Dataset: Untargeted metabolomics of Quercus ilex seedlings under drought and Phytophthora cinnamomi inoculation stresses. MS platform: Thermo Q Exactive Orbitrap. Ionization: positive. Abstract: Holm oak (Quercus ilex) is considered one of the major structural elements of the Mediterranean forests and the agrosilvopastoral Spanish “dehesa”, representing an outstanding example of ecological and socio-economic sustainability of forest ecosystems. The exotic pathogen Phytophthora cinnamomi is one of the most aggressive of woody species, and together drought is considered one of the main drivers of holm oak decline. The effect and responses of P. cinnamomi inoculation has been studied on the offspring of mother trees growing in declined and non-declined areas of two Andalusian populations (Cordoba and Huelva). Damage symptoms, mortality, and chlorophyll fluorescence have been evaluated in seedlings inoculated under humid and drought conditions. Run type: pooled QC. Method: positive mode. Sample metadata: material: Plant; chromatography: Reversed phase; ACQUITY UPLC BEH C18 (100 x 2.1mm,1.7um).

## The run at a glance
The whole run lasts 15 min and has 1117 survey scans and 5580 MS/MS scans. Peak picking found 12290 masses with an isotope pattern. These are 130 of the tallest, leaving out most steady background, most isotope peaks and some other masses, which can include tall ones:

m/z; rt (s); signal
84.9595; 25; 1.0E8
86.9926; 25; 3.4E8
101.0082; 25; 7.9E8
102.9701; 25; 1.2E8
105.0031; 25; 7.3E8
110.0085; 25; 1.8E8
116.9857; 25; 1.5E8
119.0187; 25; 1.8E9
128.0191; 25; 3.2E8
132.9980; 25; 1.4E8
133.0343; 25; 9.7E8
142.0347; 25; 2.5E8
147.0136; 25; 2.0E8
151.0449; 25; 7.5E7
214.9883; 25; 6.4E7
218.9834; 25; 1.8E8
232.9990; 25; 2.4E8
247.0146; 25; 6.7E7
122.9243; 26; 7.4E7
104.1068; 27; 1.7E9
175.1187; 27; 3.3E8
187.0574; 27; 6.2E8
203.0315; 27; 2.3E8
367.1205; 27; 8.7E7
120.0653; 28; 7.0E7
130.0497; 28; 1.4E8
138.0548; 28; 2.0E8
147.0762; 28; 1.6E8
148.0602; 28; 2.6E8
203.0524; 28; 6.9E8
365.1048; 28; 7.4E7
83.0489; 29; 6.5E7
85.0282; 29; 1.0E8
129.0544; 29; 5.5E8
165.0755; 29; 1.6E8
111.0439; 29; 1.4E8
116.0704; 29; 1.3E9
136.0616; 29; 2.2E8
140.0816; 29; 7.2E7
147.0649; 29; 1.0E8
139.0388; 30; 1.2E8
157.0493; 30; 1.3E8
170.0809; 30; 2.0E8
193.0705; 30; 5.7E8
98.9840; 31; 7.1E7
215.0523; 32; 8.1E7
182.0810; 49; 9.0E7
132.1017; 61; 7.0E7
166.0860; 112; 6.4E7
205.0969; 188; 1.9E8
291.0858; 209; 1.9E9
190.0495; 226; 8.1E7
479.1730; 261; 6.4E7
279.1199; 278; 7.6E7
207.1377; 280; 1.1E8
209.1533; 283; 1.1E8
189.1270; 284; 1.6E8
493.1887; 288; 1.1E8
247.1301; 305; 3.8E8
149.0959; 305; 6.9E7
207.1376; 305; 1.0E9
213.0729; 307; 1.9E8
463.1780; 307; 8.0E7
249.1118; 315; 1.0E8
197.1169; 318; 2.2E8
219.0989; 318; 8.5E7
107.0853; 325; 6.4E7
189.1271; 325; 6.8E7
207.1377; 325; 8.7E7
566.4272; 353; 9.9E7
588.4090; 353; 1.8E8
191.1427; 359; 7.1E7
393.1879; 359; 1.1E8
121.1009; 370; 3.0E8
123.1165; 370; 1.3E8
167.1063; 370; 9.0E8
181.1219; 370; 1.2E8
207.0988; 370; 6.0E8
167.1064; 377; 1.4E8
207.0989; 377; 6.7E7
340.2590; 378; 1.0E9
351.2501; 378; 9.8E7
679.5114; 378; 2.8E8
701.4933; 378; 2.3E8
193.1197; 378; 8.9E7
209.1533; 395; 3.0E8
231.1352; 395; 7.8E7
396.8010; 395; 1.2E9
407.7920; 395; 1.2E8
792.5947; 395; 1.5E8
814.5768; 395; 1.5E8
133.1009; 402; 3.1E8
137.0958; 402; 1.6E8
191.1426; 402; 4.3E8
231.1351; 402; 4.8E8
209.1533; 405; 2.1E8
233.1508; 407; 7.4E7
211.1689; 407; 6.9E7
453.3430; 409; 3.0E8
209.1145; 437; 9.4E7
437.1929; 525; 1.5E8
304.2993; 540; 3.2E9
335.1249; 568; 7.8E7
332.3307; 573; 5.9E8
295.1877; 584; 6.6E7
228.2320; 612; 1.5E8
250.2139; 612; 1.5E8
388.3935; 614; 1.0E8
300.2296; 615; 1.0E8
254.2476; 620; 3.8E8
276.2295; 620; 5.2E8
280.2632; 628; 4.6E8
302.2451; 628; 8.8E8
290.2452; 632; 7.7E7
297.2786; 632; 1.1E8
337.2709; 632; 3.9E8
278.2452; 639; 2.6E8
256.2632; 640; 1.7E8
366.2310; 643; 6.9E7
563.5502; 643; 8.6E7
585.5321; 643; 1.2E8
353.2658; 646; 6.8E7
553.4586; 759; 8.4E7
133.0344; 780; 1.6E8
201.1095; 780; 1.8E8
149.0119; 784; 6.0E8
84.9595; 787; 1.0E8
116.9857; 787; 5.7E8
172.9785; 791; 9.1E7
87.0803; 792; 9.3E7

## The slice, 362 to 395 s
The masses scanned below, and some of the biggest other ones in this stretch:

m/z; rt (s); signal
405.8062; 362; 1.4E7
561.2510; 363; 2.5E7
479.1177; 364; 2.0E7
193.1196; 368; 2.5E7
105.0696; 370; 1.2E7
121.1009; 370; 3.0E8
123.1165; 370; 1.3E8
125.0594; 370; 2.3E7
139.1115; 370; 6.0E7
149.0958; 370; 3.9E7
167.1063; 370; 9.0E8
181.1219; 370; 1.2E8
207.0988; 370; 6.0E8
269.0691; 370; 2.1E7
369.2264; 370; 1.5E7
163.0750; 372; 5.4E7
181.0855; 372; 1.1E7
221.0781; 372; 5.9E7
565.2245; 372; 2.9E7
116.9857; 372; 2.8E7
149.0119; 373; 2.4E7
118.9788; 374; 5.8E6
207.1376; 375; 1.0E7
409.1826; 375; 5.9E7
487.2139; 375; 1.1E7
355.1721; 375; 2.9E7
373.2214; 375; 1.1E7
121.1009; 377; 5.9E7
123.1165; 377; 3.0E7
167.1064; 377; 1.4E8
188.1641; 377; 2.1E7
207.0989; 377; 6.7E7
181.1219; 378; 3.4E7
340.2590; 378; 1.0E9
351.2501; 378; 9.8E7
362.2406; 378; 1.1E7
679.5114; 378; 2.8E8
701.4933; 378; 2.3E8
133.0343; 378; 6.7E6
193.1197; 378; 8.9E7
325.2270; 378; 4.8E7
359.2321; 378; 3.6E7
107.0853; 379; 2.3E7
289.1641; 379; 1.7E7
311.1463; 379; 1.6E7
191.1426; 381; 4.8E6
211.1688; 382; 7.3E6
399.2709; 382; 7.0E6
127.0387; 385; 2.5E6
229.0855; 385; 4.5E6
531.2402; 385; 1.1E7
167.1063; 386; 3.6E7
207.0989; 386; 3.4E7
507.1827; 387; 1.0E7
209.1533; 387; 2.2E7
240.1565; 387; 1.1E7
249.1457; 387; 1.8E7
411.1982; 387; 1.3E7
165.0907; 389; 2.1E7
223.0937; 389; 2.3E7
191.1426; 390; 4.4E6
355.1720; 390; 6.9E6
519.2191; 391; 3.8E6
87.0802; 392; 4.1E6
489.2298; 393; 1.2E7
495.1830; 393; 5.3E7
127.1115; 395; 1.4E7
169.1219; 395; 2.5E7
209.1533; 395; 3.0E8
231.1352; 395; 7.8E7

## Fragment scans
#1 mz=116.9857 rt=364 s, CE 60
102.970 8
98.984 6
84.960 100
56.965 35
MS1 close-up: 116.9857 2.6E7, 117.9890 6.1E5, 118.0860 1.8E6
Likely inorganic or metal-containing ion. Confidence 0.80.

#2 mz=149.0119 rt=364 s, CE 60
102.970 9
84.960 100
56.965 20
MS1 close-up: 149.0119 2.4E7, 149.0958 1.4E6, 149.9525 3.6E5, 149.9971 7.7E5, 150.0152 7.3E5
Likely calcium adduct ion: CaC3H9O4+. Confidence 0.96.

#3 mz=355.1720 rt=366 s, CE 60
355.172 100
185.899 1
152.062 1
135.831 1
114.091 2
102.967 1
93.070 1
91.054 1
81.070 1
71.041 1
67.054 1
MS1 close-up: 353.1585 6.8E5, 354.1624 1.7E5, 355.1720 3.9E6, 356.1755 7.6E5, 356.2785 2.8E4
Composition C16H28NaO7+; not identified further. Another ion of the same compound would help confirm this.

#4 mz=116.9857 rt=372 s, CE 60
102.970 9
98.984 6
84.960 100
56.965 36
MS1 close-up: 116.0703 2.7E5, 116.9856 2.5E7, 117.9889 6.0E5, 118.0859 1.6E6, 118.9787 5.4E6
Likely inorganic or metal-containing ion. Confidence 0.80.

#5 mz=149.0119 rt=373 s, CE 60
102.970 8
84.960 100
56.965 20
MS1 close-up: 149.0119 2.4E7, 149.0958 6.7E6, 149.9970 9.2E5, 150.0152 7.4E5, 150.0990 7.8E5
Likely calcium adduct ion: CaC3H9O4+. Confidence 0.96.

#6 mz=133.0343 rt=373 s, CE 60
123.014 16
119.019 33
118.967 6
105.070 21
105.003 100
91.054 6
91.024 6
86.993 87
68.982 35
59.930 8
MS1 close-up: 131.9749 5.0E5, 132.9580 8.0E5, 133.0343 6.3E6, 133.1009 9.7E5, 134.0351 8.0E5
Likely magnesium adduct ion: MgC3H9O4+. Confidence 0.97.

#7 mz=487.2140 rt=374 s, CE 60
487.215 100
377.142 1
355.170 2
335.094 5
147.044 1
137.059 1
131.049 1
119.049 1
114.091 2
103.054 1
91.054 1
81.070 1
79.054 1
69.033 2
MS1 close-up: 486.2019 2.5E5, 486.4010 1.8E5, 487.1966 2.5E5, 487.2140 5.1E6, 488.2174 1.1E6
Likely formula C21H36O11 ([M+Na]+, ion C21H36NaO11+). Confidence 0.97.
Annotated peaks: m/z 487.215 C21H36NaO11+ precursor | m/z 377.142 C14H26NaO10+ | m/z 335.094 C11H20NaO10+ | m/z 147.044 C9H7O2+ | m/z 137.059 C8H9O2+ | m/z 131.049 C9H7O+ | m/z 119.049 C8H7O+ | m/z 103.054 C8H7+ | m/z 91.054 C7H7+ | m/z 81.070 C6H9+ | m/z 79.054 C6H7+ | m/z 69.033 C4H5O+

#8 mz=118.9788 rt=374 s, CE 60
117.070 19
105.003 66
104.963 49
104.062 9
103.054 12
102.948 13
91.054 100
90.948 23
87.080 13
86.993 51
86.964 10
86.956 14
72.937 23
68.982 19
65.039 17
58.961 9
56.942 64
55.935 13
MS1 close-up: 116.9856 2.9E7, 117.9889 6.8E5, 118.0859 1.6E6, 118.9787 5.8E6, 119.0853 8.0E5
Neutral losses: C2H4 to 90.948, C2H6O to 72.937.

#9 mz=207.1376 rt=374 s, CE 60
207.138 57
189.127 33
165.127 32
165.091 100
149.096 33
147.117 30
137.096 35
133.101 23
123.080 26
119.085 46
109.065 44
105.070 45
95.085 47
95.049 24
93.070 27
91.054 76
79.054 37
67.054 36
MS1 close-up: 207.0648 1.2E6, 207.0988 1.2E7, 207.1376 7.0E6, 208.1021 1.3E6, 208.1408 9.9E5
Composition C13H19O2+; not identified further. Confidence 1.00.
Annotated peaks: m/z 207.138 C13H19O2+ precursor | m/z 189.127 C13H17O+ loss of H2O | m/z 165.127 C11H17O+ loss of C2H2O | m/z 165.091 C10H13O2+ loss of C3H6 | m/z 149.096 C10H13O+ loss of C3H6O | m/z 147.117 C11H15+ loss of C2H4O2 | m/z 137.096 C9H13O+ loss of C4H6O | m/z 133.101 C10H13+ loss of C3H6O2 | m/z 123.080 C8H11O+ loss of C5H8O | m/z 119.085 C9H11+ loss of C4H8O2 | m/z 109.065 C7H9O+ loss of C6H10O | m/z 105.070 C8H9+ | m/z 95.085 C7H11+ | m/z 95.049 C6H7O+ | m/z 93.070 C7H9+ | m/z 91.054 C7H7+ | m/z 79.054 C6H7+ | m/z 67.054 C5H7+

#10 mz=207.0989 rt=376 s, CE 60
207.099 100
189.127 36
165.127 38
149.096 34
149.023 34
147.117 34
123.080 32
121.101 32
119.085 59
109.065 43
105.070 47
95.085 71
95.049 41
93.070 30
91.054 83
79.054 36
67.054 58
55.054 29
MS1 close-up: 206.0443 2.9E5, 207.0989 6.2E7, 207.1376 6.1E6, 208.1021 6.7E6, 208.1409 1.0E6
Composition C10H16NaO3+; not identified further. Another ion of the same compound would help confirm this. Confidence 0.98.
Annotated peaks: m/z 207.099 C10H16NaO3+ precursor | m/z 149.096 C10H13O+ | m/z 123.080 C8H11O+ loss of C2H5NaO2 | m/z 121.101 C9H13+ loss of CH3NaO3 | m/z 119.085 C9H11+ | m/z 109.065 C7H9O+ loss of C3H7NaO2 | m/z 105.070 C8H9+ | m/z 95.085 C7H11+ | m/z 95.049 C6H7O+ | m/z 93.070 C7H9+ | m/z 91.054 C7H7+ | m/z 79.054 C6H7+ | m/z 67.054 C5H7+ | m/z 55.054 C4H7+

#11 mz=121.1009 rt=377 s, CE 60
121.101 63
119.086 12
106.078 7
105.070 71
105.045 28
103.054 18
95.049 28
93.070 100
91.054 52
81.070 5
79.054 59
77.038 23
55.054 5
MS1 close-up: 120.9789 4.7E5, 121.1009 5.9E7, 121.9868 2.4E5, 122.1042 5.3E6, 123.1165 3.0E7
Appears at about the same time as scan 10, which has this ion among its fragments, so it may be a piece formed before the scan. Going by this scan only: Composition C9H13+; not identified further. Confidence 1.00.
Structure candidates for C9H14O [M+H-H2O]+, most likely first: 5% 2-methylocta-3,5,7-trien-2-ol, C=CC=CC=CC(C)(C)O | 5% nona-3,5,7-trien-2-ol, CC=CC=CC=CC(C)O | 4% 2,6-dimethylhept-5-en-3-yn-2-ol, CC(C)=CC#CC(C)(C)O | 86% other
Annotated peaks: m/z 121.101 C9H13+ precursor | m/z 105.070 C8H9+ loss of CH4 | m/z 93.070 C7H9+ loss of C2H4 | m/z 91.054 C7H7+ loss of C2H6 | m/z 81.070 C6H9+ loss of C3H4 | m/z 79.054 C6H7+ loss of C3H6 | m/z 77.038 C6H5+ loss of C3H8 | m/z 55.054 C4H7+ loss of C5H6

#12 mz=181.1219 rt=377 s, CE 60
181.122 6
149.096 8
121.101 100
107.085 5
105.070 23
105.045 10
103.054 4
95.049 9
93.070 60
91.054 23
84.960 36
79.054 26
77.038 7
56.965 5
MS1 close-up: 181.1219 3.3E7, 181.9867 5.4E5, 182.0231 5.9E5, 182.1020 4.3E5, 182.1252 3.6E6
Composition C11H17O2+; not identified further. Confidence 1.00.
Annotated peaks: m/z 181.122 C11H17O2+ precursor | m/z 149.096 C10H13O+ loss of CH4O | m/z 121.101 C9H13+ loss of C2H4O2 | m/z 107.085 C8H11+ loss of C3H6O2 | m/z 105.070 C8H9+ loss of C3H8O2 | m/z 103.054 C8H7+ | m/z 95.049 C6H7O+ loss of C5H10O | m/z 93.070 C7H9+ loss of C4H8O2 | m/z 91.054 C7H7+ loss of C4H10O2 | m/z 79.054 C6H7+ | m/z 77.038 C6H5+

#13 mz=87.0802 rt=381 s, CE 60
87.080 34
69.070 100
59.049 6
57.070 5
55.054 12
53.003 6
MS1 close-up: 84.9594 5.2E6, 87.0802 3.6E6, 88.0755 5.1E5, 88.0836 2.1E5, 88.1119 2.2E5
Likely formula C5H10O ([M+H]+, ion C5H11O+). Confidence 0.99.
Structure candidates for C5H10O [M+H]+, most likely first: 25% Cyclopentanol, OC1CCCC1 | 5% 2-Methyltetrahydrofuran, CC1CCCO1 | 4% Isoprenol, C=C(C)CCO | 3% Tetrahydropyran, C1CCOCC1 | 63% other
Annotated peaks: m/z 87.080 C5H11O+ precursor | m/z 69.070 C5H9+ loss of H2O | m/z 59.049 C3H7O+ loss of C2H4 | m/z 57.070 C4H9+ loss of CH2O | m/z 55.054 C4H7+ loss of CH4O

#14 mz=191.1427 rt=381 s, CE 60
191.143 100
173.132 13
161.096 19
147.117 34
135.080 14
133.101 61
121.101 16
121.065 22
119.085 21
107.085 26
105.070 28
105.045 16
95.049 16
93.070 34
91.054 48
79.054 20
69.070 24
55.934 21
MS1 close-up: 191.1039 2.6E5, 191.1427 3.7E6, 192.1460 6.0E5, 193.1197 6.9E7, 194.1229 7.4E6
Composition C13H19O+; not identified further. Confidence 1.00.
Annotated peaks: m/z 191.143 C13H19O+ precursor | m/z 173.132 C13H17+ loss of H2O | m/z 161.096 C11H13O+ loss of C2H6 | m/z 147.117 C11H15+ loss of C2H4O | m/z 135.080 C9H11O+ loss of C4H8 | m/z 133.101 C10H13+ loss of C3H6O | m/z 121.101 C9H13+ loss of C4H6O | m/z 121.065 C8H9O+ loss of C5H10 | m/z 119.085 C9H11+ loss of C4H8O | m/z 107.085 C8H11+ loss of C5H8O | m/z 105.070 C8H9+ loss of C5H10O | m/z 95.049 C6H7O+ loss of C7H12 | m/z 93.070 C7H9+ loss of C6H10O | m/z 91.054 C7H7+ | m/z 79.054 C6H7+ | m/z 69.070 C5H9+

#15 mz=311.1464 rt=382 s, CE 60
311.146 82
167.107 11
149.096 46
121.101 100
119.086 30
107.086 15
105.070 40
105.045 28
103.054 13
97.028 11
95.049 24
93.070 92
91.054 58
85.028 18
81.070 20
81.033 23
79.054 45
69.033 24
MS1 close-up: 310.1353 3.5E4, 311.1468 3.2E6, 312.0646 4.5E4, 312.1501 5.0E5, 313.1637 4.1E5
Likely formula C14H24O6 ([M+Na]+, ion C14H24NaO6+). Another ion of the same compound would help confirm this. Confidence 0.91.
Annotated peaks: m/z 311.146 C14H24NaO6+ precursor | m/z 167.107 C10H15O2+ | m/z 149.096 C10H13O+ | m/z 121.101 C9H13+ | m/z 119.086 C9H11+ | m/z 107.086 C8H11+ | m/z 105.070 C8H9+ | m/z 103.054 C8H7+ | m/z 97.028 C5H5O2+ | m/z 95.049 C6H7O+ | m/z 93.070 C7H9+ | m/z 91.054 C7H7+ | m/z 85.028 C4H5O2+ | m/z 81.070 C6H9+ | m/z 81.033 C5H5O+ | m/z 79.054 C6H7+ | m/z 69.033 C4H5O+

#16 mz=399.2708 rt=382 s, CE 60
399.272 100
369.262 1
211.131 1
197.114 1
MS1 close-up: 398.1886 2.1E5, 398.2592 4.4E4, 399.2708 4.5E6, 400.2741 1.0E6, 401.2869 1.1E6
Composition C20H40NaO6+; not identified further. Confidence 0.92.
Annotated peaks: m/z 399.272 C20H40NaO6+ precursor | m/z 369.262 C19H38NaO5+ loss of CH2O | m/z 211.131 C10H20NaO3+ | m/z 197.114 C9H18NaO3+

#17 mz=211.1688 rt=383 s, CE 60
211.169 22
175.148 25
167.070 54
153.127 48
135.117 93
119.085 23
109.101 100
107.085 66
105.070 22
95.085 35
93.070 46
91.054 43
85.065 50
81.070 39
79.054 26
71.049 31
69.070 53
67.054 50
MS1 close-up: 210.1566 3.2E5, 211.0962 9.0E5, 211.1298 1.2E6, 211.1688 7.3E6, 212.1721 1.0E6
Likely formula C13H22O2 ([M+H]+, ion C13H23O2+). Confidence 0.79.
Annotated peaks: m/z 211.169 C13H23O2+ precursor | m/z 175.148 C13H19+ loss of 2 H2O | m/z 153.127 C10H17O+ loss of C3H6O | m/z 135.117 C10H15+ loss of C3H8O2 | m/z 109.101 C8H13+ | m/z 107.085 C8H11+ | m/z 105.070 C8H9+ | m/z 95.085 C7H11+ | m/z 93.070 C7H9+ | m/z 91.054 C7H7+ | m/z 85.065 C5H9O+ | m/z 81.070 C6H9+ | m/z 79.054 C6H7+ | m/z 71.049 C4H7O+ | m/z 69.070 C5H9+ | m/z 67.054 C5H7+

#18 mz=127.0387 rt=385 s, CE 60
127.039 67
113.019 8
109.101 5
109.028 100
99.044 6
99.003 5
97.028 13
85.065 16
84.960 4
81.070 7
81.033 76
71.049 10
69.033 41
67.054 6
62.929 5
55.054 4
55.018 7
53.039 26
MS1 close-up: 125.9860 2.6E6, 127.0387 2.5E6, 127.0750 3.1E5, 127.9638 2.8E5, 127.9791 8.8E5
Composition C6H7O3+; not identified further. Confidence 1.00. Likely class: Organooxygen compounds.
Annotated peaks: m/z 127.039 C6H7O3+ precursor | m/z 109.028 C6H5O2+ loss of H2O | m/z 99.044 C5H7O2+ loss of CO | m/z 97.028 C5H5O2+ loss of CH2O | m/z 81.033 C5H5O+ loss of CH2O2 | m/z 71.049 C4H7O+ loss of C2O2 | m/z 69.033 C4H5O+ loss of C2H2O2 | m/z 55.054 C4H7+ loss of C2O3 | m/z 55.018 C3H3O+ loss of C3H4O2 | m/z 53.039 C4H5+ loss of C2H2O3

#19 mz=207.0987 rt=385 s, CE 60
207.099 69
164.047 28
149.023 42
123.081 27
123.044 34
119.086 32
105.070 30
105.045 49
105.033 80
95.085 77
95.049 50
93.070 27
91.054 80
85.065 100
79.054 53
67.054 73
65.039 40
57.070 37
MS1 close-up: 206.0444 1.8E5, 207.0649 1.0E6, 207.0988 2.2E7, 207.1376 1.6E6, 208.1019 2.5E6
Composition C10H16NaO3+; not identified further. Another ion of the same compound would help confirm this. Confidence 0.98.
Annotated peaks: m/z 207.099 C10H16NaO3+ precursor | m/z 123.081 C8H11O+ loss of C2H5NaO2 | m/z 123.044 C7H7O2+ | m/z 119.086 C9H11+ | m/z 105.070 C8H9+ | m/z 105.033 C7H5O+ | m/z 95.085 C7H11+ | m/z 95.049 C6H7O+ | m/z 93.070 C7H9+ | m/z 91.054 C7H7+ | m/z 85.065 C5H9O+ | m/z 79.054 C6H7+ | m/z 67.054 C5H7+ | m/z 65.039 C5H5+ | m/z 57.070 C4H9+

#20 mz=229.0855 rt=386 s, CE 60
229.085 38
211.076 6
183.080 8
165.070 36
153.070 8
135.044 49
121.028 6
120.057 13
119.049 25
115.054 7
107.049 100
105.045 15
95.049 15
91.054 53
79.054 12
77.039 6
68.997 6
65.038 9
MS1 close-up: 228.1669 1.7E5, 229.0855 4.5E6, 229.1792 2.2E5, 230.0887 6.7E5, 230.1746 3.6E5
Likely formula C14H12O3 ([M+H]+, ion C14H13O3+). Confidence 0.98. Likely class: Stilbenes.
Structure candidates for C14H12O3 [M+H]+, most likely first: 29% Resveratrol, Oc1ccc(C=Cc2cc(O)cc(O)c2)cc1 | 8% 3-[(E)-2-(3-hydroxyphenyl)ethenyl]benzene-1,2-diol, Oc1cccc(C=Cc2cccc(O)c2O)c1 | 7% 4-[(E)-2-(4-hydroxyphenyl)ethenyl]benzene-1,2-diol, Oc1ccc(C=Cc2ccc(O)c(O)c2)cc1 | 56% other
Annotated peaks: m/z 229.085 C14H13O3+ precursor | m/z 211.076 C14H11O2+ loss of H2O | m/z 183.080 C13H11O+ loss of CH2O2 | m/z 165.070 C13H9+ loss of CH2O2 + H2O | m/z 153.070 C12H9+ loss of C2H4O3 | m/z 135.044 C8H7O2+ loss of C6H6O | m/z 121.028 C7H5O2+ | m/z 120.057 C8H8O+• | m/z 119.049 C8H7O+ | m/z 115.054 C9H7+ | m/z 107.049 C7H7O+ | m/z 95.049 C6H7O+ | m/z 91.054 C7H7+ | m/z 79.054 C6H7+ | m/z 77.039 C6H5+ | m/z 68.997 C3HO2+ | m/z 65.038 C5H5+

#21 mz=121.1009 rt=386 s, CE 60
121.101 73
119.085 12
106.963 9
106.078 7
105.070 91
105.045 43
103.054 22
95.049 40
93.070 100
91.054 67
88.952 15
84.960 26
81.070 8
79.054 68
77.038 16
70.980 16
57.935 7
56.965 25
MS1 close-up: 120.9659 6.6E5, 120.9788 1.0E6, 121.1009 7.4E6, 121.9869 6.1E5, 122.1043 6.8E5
Appears at about the same time as scan 10, which has this ion among its fragments, so it may be a piece formed before the scan. From this scan alone: Composition C9H13+; not identified further. Confidence 1.00.
Structure candidates for C9H14O [M+H-H2O]+, most likely first: 5% 2-methylocta-3,5,7-trien-2-ol, C=CC=CC=CC(C)(C)O | 5% nona-3,5,7-trien-2-ol, CC=CC=CC=CC(C)O | 4% 2,6-dimethylhept-5-en-3-yn-2-ol, CC(C)=CC#CC(C)(C)O | 86% other
Annotated peaks: m/z 121.101 C9H13+ precursor | m/z 105.070 C8H9+ loss of CH4 | m/z 93.070 C7H9+ loss of C2H4 | m/z 91.054 C7H7+ loss of C2H6 | m/z 81.070 C6H9+ loss of C3H4 | m/z 79.054 C6H7+ loss of C3H6 | m/z 77.038 C6H5+ loss of C3H8

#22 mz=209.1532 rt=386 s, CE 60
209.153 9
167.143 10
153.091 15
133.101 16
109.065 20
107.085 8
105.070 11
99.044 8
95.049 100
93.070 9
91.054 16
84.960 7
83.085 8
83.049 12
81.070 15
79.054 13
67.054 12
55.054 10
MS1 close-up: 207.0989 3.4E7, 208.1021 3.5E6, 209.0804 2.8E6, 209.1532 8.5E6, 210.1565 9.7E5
Composition C13H21O2+; not identified further. Confidence 1.00.
Annotated peaks: m/z 209.153 C13H21O2+ precursor | m/z 167.143 C11H19O+ loss of C2H2O | m/z 153.091 C9H13O2+ loss of C4H8 | m/z 133.101 C10H13+ loss of C3H8O2 | m/z 109.065 C7H9O+ | m/z 107.085 C8H11+ | m/z 105.070 C8H9+ | m/z 99.044 C5H7O2+ | m/z 95.049 C6H7O+ | m/z 93.070 C7H9+ | m/z 91.054 C7H7+ | m/z 83.085 C6H11+ | m/z 83.049 C5H7O+ | m/z 81.070 C6H9+ | m/z 79.054 C6H7+ | m/z 67.054 C5H7+ | m/z 55.054 C4H7+

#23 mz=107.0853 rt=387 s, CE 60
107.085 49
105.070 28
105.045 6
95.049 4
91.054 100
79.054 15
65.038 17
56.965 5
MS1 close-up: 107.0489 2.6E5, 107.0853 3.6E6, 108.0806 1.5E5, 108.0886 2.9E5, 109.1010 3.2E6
Elutes with scan 15, whose fragments include this mass, so it may be a piece broken off in the ion source. Without that clue: Composition C8H11+; not identified further. Confidence 1.00.
Annotated peaks: m/z 107.085 C8H11+ precursor | m/z 91.054 C7H7+ loss of CH4 | m/z 79.054 C6H7+ loss of C2H4 | m/z 65.038 C5H5+ loss of C3H6

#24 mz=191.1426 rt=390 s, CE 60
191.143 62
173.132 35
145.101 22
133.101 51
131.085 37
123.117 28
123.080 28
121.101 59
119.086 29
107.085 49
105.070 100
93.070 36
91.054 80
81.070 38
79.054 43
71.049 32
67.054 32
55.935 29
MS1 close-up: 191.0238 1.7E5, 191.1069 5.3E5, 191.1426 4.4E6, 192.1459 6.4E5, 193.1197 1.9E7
Composition C13H19O+; not identified further. Confidence 1.00.
Annotated peaks: m/z 191.143 C13H19O+ precursor | m/z 173.132 C13H17+ loss of H2O | m/z 145.101 C11H13+ loss of C2H6O | m/z 133.101 C10H13+ loss of C3H6O | m/z 131.085 C10H11+ loss of C3H8O | m/z 123.117 C9H15+ loss of C4H4O | m/z 123.080 C8H11O+ loss of C5H8 | m/z 121.101 C9H13+ loss of C4H6O | m/z 119.086 C9H11+ loss of C4H8O | m/z 107.085 C8H11+ loss of C5H8O | m/z 105.070 C8H9+ loss of C5H10O | m/z 93.070 C7H9+ loss of C6H10O | m/z 91.054 C7H7+ | m/z 81.070 C6H9+ | m/z 79.054 C6H7+ | m/z 71.049 C4H7O+ | m/z 67.054 C5H7+

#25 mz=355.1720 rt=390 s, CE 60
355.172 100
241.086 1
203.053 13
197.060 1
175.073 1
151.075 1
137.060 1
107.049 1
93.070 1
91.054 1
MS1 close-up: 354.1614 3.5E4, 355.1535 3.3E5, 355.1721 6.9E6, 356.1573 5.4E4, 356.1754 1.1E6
Likely formula C16H28O7 ([M+Na]+, ion C16H28NaO7+). Confidence 0.93.
Annotated peaks: m/z 355.172 C16H28NaO7+ precursor | m/z 203.053 C6H12NaO6+ | m/z 175.073 C9H12NaO2+ | m/z 151.075 C9H11O2+ | m/z 137.060 C8H9O2+ | m/z 107.049 C7H7O+ | m/z 93.070 C7H9+ | m/z 91.054 C7H7+

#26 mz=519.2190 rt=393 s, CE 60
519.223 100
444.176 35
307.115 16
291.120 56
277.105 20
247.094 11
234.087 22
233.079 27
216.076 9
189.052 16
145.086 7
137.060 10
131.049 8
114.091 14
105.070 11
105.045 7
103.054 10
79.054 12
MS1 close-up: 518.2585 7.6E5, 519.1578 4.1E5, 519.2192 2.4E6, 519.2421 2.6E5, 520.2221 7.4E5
Low-mass fragments fit 137.060 C8H9O2+, 114.091 C6H12NO+, 105.070 C8H9+, 105.045 C6H5N2+, 103.054 C8H7+, 79.054 C6H7+. Tentative formulas, best first: C23H31N6O8+, score 0.25.

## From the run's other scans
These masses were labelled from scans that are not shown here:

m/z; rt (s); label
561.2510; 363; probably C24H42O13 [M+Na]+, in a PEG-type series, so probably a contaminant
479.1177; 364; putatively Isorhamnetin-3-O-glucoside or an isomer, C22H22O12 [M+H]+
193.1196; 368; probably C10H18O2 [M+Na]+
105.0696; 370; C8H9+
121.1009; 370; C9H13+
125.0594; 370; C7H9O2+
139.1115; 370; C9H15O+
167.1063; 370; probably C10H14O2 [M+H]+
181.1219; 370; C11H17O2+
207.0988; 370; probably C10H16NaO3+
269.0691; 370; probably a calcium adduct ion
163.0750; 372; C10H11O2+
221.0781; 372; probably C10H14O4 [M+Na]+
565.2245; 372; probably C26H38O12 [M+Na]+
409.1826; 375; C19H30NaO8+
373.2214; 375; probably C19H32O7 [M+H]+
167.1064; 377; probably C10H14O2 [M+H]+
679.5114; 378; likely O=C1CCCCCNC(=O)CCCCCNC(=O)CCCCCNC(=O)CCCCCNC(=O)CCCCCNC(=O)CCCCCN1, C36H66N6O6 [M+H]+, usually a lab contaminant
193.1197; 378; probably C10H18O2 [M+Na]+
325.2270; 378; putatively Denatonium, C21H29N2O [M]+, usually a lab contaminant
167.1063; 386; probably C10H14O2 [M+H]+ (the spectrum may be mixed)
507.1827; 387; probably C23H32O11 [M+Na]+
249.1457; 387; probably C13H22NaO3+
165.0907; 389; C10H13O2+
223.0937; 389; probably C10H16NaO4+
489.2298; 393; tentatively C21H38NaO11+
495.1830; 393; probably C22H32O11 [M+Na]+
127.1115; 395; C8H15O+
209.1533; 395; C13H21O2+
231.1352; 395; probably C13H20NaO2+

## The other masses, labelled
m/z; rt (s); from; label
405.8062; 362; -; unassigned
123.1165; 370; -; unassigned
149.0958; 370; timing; probably [M+H-H2O]+ of the molecule that gives 167.1063 (C10H14O2)
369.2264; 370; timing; probably [2M+H]+ of the molecule that gives 207.0988 (C10H16O3)
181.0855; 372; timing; probably [M+H-H2O]+ of the molecule that gives 221.0781 (C10H14O4)
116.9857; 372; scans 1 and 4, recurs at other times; probably an inorganic or metal-containing ion (perhaps background, or a peak's tail)
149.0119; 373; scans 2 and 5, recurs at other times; probably a calcium adduct ion (perhaps background, or a peak's tail)
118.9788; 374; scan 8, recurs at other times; unassigned (perhaps background, or a peak's tail)
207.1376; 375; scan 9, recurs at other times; C13H19O2+ (perhaps background, or a peak's tail)
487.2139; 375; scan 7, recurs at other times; probably C21H36O11 [M+Na]+ (perhaps background, or a peak's tail)
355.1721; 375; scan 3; probably C16H28NaO7+
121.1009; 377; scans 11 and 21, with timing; C9H13+, probably an in-source fragment of the molecule that gives 207.0989 (C10H16NaO3+)
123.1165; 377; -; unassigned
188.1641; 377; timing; probably [M+NH4]+ of the molecule that gives 193.1197 (C10H18O2)
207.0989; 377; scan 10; probably C10H16NaO3+
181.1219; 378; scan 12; C11H17O2+
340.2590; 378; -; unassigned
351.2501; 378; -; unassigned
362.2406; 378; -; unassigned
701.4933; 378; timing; probably [M+Na]+ of the molecule that gives 679.5114 (C36H66N6O6), usually a lab contaminant
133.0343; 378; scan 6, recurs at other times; probably a magnesium adduct ion (perhaps background, or a peak's tail)
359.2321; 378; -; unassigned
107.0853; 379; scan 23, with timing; C8H11+, probably an in-source fragment of the molecule that gives 311.1463 (C14H24O6)
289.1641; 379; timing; probably [M+H]+ of the molecule that gives 311.1463 (C14H24O6)
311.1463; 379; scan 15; probably C14H24O6 [M+Na]+
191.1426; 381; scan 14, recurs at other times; C13H19O+ (perhaps background, or a peak's tail)
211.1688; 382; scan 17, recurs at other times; probably C13H22O2 [M+H]+ (perhaps background, or a peak's tail)
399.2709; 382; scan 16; C20H40NaO6+
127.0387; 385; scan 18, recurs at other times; C6H7O3+ (perhaps background, or a peak's tail)
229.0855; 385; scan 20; probably C14H12O3 [M+H]+
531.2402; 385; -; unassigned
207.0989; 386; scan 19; probably C10H16NaO3+
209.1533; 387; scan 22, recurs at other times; C13H21O2+ (perhaps background, or a peak's tail)
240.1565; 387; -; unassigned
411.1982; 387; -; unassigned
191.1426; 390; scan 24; C13H19O+
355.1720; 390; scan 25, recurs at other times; probably C16H28O7 [M+Na]+ (perhaps background, or a peak's tail)
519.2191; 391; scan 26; unassigned
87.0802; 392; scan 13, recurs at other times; probably C5H10O [M+H]+ (perhaps background, or a peak's tail)
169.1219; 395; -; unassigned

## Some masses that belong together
- At 370 s, 2 masses probably come from one molecule, C10H14O2: 167.1063 [M+H]+ and 149.0958 [M+H-H2O]+.
- At 370 s, 2 masses probably come from one molecule, C10H16O3: 207.0988 [M+Na]+ and 369.2264 [2M+H]+.
- At 372 s, 2 masses probably come from one molecule, C10H14O4: 221.0781 [M+Na]+ and 181.0855 [M+H-H2O]+.
- At 378 s, 2 masses probably come from one molecule, likely O=C1CCCCCNC(=O)CCCCCNC(=O)CCCCCNC(=O)CCCCCNC(=O)CCCCCNC(=O)CCCCCN1 (C36H66N6O6), usually a lab contaminant: 679.5114 [M+H]+ and 701.4933 [M+Na]+.
- At 378 s, 2 masses probably come from one molecule, C10H18O2: 193.1197 [M+Na]+ and 188.1641 [M+NH4]+.
- At 379 s, 3 masses probably come from one molecule, C14H24O6: 311.1463 [M+Na]+, 289.1641 [M+H]+ and 107.0853 fragment.